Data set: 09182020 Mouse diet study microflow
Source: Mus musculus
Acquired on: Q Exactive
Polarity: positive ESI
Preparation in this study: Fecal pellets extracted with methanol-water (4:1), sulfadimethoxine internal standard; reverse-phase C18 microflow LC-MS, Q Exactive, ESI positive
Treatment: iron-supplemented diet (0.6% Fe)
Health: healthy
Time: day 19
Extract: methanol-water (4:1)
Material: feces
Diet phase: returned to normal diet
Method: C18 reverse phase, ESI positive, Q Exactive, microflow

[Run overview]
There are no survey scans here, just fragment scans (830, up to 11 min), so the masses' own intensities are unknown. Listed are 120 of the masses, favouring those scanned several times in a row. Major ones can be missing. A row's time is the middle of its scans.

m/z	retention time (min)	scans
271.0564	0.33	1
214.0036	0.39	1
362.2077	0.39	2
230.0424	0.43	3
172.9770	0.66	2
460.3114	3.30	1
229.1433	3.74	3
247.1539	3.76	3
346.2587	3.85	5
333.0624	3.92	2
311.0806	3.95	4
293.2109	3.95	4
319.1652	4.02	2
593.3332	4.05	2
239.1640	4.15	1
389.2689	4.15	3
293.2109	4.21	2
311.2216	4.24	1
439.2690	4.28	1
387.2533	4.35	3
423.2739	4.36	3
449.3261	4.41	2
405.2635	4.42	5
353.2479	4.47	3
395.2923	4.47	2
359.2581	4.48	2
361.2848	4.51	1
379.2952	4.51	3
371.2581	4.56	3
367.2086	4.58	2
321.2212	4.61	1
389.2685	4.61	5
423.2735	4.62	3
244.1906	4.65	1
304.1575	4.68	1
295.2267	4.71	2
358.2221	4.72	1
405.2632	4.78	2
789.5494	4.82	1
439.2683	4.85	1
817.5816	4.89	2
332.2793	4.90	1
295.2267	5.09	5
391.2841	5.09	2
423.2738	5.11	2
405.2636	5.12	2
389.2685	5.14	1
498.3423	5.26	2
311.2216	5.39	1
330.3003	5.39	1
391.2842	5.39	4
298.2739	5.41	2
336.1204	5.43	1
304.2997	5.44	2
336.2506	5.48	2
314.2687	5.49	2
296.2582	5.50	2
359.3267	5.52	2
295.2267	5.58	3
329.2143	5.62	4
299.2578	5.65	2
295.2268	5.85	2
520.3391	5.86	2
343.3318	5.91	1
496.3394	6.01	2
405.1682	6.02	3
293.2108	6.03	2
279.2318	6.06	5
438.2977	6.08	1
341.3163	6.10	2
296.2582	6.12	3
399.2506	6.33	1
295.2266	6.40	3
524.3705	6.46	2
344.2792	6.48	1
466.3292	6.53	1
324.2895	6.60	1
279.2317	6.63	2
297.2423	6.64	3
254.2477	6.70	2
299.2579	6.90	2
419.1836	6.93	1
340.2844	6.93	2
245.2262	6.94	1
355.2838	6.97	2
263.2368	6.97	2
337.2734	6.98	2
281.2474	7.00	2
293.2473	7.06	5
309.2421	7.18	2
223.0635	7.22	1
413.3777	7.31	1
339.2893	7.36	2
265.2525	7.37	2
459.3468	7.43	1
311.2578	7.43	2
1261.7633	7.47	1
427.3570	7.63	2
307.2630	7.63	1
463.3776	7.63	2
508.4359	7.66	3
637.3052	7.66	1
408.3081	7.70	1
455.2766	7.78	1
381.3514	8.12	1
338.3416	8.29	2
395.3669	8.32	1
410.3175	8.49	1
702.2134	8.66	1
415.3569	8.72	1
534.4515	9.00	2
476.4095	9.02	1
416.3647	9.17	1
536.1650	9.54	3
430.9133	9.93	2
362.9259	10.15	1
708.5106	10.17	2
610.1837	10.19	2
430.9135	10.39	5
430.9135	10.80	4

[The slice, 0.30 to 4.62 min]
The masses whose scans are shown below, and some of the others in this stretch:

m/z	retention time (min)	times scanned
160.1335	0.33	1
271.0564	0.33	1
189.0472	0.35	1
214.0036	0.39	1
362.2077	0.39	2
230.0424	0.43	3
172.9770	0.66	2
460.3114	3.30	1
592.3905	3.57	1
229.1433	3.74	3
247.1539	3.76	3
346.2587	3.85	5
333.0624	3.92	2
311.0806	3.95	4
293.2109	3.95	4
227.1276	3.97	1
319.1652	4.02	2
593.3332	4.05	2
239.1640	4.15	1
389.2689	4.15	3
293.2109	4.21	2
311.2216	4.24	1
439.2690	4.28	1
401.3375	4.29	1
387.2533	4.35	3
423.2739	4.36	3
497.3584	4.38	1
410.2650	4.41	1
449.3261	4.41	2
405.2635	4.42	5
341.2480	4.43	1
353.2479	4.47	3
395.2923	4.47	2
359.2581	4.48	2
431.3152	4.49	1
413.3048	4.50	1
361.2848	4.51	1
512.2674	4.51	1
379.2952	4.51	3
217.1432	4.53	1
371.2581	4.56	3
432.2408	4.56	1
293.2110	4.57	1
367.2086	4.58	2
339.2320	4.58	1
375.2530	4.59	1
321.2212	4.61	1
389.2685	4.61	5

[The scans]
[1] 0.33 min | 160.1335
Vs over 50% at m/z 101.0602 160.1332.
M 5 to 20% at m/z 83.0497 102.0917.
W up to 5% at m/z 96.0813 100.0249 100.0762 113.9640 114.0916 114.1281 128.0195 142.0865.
Precursor loses C3H9N to 101.0602. Fragment formulas: 102.0917 C5H12NO+, 101.0602 C5H9O2+, 100.0762 C5H10NO+, 83.0497 C5H7O+. Likely formula C8H18NO2 ([M]+, ion C8H18NO2+). (p = 0.70).
Possible structures for C8H18NO2 [M]+ (probability): 46% (2-hydroxy-4-oxopentyl)-trimethylazanium, CC(=O)CC(O)C[N+](C)(C)C; 54% not listed

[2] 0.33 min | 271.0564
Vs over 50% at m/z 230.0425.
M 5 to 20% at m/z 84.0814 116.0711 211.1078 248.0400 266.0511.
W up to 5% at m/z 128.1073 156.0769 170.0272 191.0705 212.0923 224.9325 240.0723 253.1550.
Formula candidates: C10H11N2O7+ 0.29.

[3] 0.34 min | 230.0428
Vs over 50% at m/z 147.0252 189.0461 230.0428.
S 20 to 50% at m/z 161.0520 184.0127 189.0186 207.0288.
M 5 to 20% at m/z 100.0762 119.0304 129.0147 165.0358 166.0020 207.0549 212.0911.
Not annotated.

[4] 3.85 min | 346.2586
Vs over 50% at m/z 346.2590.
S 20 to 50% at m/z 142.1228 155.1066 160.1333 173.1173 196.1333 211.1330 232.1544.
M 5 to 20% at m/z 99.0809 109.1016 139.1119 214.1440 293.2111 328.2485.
Assigned product ions: 173.1173 C9H17O3+, 160.1333 C8H18NO2+. Likely formula C18H35NO5 ([M+H]+, ion C18H36NO5+). (p = 0.89)

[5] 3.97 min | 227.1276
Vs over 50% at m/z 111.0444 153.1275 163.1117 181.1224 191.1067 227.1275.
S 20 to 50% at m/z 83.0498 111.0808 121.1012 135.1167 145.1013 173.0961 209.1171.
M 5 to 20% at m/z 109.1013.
Assigned ions: 181.1224 C11H17O2+, 111.0444 C6H7O2+. Likely formula C12H18O4 ([M+H]+, ion C12H19O4+). (p = 0.85)

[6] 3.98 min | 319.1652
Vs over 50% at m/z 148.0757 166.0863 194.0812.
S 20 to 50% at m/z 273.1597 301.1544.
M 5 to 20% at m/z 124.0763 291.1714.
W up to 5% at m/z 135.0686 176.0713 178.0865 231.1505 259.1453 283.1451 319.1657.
Peaks explained: 194.0812 C10H12NO3+, 166.0863 C9H12NO2+, 148.0757 C9H10NO+. Likely formula C17H22N2O4 ([M+H]+, ion C17H23N2O4+). (p = 0.94)

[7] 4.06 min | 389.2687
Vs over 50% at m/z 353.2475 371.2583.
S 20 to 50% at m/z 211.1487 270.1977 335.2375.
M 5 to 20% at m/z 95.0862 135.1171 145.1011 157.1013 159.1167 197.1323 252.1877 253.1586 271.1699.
Assigned product ions: 371.2583 C24H35O3+, 353.2475 C24H33O2+, 335.2375 C24H31O+, 211.1487 C16H19+. Composition C24H37O4+; not identified further. (p = 1.00)

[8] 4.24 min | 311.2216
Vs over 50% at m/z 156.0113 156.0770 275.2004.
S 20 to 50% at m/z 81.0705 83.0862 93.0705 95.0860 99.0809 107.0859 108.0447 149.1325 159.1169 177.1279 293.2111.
Assigned ions: 293.2111 C18H29O3+, 275.2004 C18H27O2+. Composition C18H31O4+; not identified further. (p = 0.98)

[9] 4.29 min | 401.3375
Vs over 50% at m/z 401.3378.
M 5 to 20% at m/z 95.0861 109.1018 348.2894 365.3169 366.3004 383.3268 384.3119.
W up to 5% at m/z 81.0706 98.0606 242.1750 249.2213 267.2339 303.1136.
Fragments: 384.3119 C22H42NO4+, 383.3268 C22H43N2O3+, 366.3004 C22H40NO3+, 365.3169 C22H41N2O2+, 109.1018 C8H13+, 95.0861 C7H11+. Likely formula C22H44N2O4 ([M+H]+, ion C22H45N2O4+). (p = 0.90)

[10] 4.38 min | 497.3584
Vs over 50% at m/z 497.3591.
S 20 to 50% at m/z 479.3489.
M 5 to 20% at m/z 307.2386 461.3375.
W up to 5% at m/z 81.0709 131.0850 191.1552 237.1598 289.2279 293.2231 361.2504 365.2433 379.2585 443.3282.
Assigned ions: 479.3489 C27H47N2O5+, 461.3375 C27H45N2O4+. Likely formula C27H48N2O6 ([M+H]+, ion C27H49N2O6+). (p = 0.70)

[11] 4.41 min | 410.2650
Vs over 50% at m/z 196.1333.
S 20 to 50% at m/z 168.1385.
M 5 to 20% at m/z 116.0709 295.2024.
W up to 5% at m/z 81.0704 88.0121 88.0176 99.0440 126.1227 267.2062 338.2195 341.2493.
Fragments: 295.2024 C16H27N2O3+, 196.1333 C11H18NO2+, 168.1385 C10H18NO+, 116.0709 C5H10NO2+. Likely formula C21H35N3O5 ([M+H]+, ion C21H36N3O5+). (p = 0.99)

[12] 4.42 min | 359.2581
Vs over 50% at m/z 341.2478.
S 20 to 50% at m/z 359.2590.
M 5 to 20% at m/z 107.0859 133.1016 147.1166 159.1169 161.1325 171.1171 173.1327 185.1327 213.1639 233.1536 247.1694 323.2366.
Assigned ions: 341.2478 C23H33O2+, 159.1169 C12H15+, 107.0859 C8H11+. Composition C23H35O3+; not identified further. (p = 1.00) Likely class: Steroids and steroid derivatives.

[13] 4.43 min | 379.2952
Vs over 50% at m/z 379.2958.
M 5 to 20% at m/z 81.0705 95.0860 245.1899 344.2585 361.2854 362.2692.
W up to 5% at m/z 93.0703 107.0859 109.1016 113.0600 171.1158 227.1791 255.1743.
Fragment formulas: 362.2692 C22H36NO3+, 361.2854 C22H37N2O2+. Composition C22H39N2O3+; not identified further. (p = 0.98)

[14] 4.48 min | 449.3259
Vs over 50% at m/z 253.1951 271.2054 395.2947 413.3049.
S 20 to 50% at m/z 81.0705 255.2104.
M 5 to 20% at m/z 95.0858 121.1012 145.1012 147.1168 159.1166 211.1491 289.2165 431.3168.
Peaks explained: 413.3049 C27H41O3+, 395.2947 C27H39O2+, 271.2054 C19H27O+, 147.1168 C11H15+, 145.1012 C11H13+, 81.0705 C6H9+. Composition C27H45O5+; not identified further. (p = 1.00).
Possible structures (probability): 17% CC(CCC(O)C(C)C1C(O)CC2C3C(O)CC4CC(O)CCC4(C)C3CCC21C)C(=O)O as [M+H-H2O]+; 9% CC(CCC(O)C(C)C1CCC2C3C(O)CC4CC(O)CCC4(C)C3CC(O)C12C)C(=O)O as [M+H-H2O]+; 3% CC1CCC(C(C)C2CCC3C4C(O)CC5CC(O)CCC5(C)C4CC(O)C23C)OC1=O as [M+H]+; 3% CC(CCC(O)C(C)C(=O)O)C1C(O)CC2C3C(O)CC4CC(O)CCC4(C)C3CCC21C as [M+H-H2O]+; 68% not listed

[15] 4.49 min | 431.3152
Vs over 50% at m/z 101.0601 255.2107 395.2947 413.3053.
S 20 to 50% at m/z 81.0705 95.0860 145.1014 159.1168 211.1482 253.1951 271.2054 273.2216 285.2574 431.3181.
Fragment formulas: 413.3053 C27H41O3+, 395.2947 C27H39O2+, 255.2107 C19H27+, 101.0601 C5H9O2+. Composition C27H43O4+; not identified further. (p = 0.99) Likely class: Steroids and steroid derivatives.

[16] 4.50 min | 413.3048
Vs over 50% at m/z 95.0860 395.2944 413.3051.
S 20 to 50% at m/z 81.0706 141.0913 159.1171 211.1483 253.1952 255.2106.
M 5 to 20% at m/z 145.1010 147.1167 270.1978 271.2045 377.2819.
Fragments: 395.2944 C27H39O2+, 211.1483 C16H19+, 159.1171 C12H15+, 145.1010 C11H13+, 95.0860 C7H11+, 81.0706 C6H9+. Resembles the [M+H-H2O]+ spectrum of 9-acetyl-17-hydroxy-10,14-dimethyl-20-oxahexacyclo[11.9.0.0<2,10>.0<4,9>.0<14, 19>.0<19,21>]docosane (CC(=O)C12CCCCC1CC1C3CC4OC45CC(O)CCC5(C)C3CCC12C, m/z 369.2788); the precursor differs by +C2H4O. Ion formula C27H41O3+. The link is tentative.

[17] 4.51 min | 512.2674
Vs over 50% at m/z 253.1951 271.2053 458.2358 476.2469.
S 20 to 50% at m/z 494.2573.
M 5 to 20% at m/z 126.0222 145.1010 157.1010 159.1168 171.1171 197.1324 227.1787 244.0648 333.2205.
Peaks explained: 494.2573 C26H40NO6S+, 476.2469 C26H38NO5S+, 458.2358 C26H36NO4S+, 253.1951 C19H25+. Tentative composition C26H42NO7S+. (p = 0.88) Likely class: Steroids and steroid derivatives.

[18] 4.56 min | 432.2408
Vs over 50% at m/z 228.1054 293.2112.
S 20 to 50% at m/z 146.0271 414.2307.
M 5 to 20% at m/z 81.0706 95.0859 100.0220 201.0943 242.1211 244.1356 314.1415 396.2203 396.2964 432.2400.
Fragments: 293.2112 C18H29O3+, 228.1054 C11H18NO2S+, 146.0271 C5H8NO2S+. Likely formula C21H37NO6S ([M+H]+, ion C21H38NO6S+). (p = 0.91).
Possible structures for C21H37NO6S [M+H]+ (probability): 13% CCCCCC(O)C(C=CC(=O)CCCCCCCC(=O)O)SCC(N)C(=O)O (in silico); 7% CCCCCC1OC1C(CC(=O)CCCCCCCC(=O)O)SCC(N)C(=O)O (in silico); 80% not listed

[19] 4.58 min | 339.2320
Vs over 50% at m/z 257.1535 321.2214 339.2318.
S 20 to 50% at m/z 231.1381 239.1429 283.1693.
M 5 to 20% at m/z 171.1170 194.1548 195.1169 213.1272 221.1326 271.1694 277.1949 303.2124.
Fragments: 321.2214 C23H29O+, 283.1693 C19H23O2+, 277.1949 C21H25+, 257.1535 C17H21O2+, 239.1429 C17H19O+, 231.1381 C15H19O2+. Tentative composition C23H31O2+. (p = 0.81)

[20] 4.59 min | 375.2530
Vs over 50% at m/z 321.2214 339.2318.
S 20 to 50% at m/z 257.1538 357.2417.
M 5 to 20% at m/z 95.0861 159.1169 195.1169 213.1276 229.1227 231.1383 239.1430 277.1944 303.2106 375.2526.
Assigned product ions: 339.2318 C23H31O2+, 321.2214 C23H29O+, 303.2106 C23H27+, 257.1538 C17H21O2+, 231.1383 C15H19O2+, 213.1276 C15H17O+. Composition C23H35O4+; not identified further. (p = 1.00).
Possible structures (probability): 40% CC(CC(=O)O)C1CCC2C3C(=O)CC4CC(O)CCC4(C)C3CC(O)C12C as [M+H-H2O]+; 7% CC12CCC(O)CC1CCC1C2CC(O)C2(C)C(C3=CC(=O)OC3)CCC12 as [M+H]+; 4% Digitoxigenin, CC12CCC(O)CC1CCC1C2CCC2(C)C(C3=CC(=O)OC3)CCC12O as [M+H]+; 3% CC12CCC(O)CC1CC(=O)C1C2CC(O)C2(C)C(CCCC(=O)O)CCC12 as [M+H-H2O]+; 46% not listed

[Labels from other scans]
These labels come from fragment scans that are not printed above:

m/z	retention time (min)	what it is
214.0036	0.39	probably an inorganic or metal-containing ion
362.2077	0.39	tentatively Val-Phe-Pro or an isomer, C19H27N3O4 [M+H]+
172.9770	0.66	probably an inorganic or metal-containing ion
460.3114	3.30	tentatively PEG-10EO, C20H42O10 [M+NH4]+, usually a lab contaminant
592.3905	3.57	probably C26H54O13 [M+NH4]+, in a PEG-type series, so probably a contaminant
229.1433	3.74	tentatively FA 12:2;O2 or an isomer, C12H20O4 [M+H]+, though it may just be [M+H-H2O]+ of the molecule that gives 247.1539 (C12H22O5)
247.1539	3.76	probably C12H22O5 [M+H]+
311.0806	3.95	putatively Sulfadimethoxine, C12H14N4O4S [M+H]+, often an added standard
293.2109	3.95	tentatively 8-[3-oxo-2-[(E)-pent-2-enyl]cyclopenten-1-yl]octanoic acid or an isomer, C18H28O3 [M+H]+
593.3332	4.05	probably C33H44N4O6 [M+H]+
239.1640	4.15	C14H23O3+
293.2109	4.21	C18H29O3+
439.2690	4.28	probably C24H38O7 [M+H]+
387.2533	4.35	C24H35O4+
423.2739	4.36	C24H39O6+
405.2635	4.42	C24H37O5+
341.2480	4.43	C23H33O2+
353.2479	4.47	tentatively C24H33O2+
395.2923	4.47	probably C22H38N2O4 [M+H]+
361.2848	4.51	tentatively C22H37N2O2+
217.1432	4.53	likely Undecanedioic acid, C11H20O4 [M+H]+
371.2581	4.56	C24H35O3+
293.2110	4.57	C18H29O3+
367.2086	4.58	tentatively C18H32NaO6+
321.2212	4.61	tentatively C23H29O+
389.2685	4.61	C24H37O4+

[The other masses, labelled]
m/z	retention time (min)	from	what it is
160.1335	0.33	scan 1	probably C8H18NO2 [M]+
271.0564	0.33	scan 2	unlabelled
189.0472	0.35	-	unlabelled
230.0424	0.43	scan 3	unlabelled
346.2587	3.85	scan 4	probably C18H35NO5 [M+H]+
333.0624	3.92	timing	probably [M+Na]+ of the molecule that gives 311.0806 (putatively Sulfadimethoxine), often an added standard
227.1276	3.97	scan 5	probably C12H18O4 [M+H]+
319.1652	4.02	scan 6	probably C17H22N2O4 [M+H]+
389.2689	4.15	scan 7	C24H37O4+
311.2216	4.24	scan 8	C18H31O4+
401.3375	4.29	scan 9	probably C22H44N2O4 [M+H]+
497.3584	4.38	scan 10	probably C27H48N2O6 [M+H]+
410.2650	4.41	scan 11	probably C21H35N3O5 [M+H]+
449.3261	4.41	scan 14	C27H45O5+
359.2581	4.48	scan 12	C23H35O3+
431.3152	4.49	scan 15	C27H43O4+
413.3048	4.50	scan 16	C27H41O3+
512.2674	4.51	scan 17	tentatively C26H42NO7S+
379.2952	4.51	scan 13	C22H39N2O3+
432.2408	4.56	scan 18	probably C21H37NO6S [M+H]+
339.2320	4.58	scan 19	tentatively C23H31O2+
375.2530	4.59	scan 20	C23H35O4+

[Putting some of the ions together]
- At 3.95 min, 2 masses probably come from one molecule, putatively Sulfadimethoxine (C12H14N4O4S), often an added standard: 311.0806 [M+H]+ and 333.0624 [M+Na]+.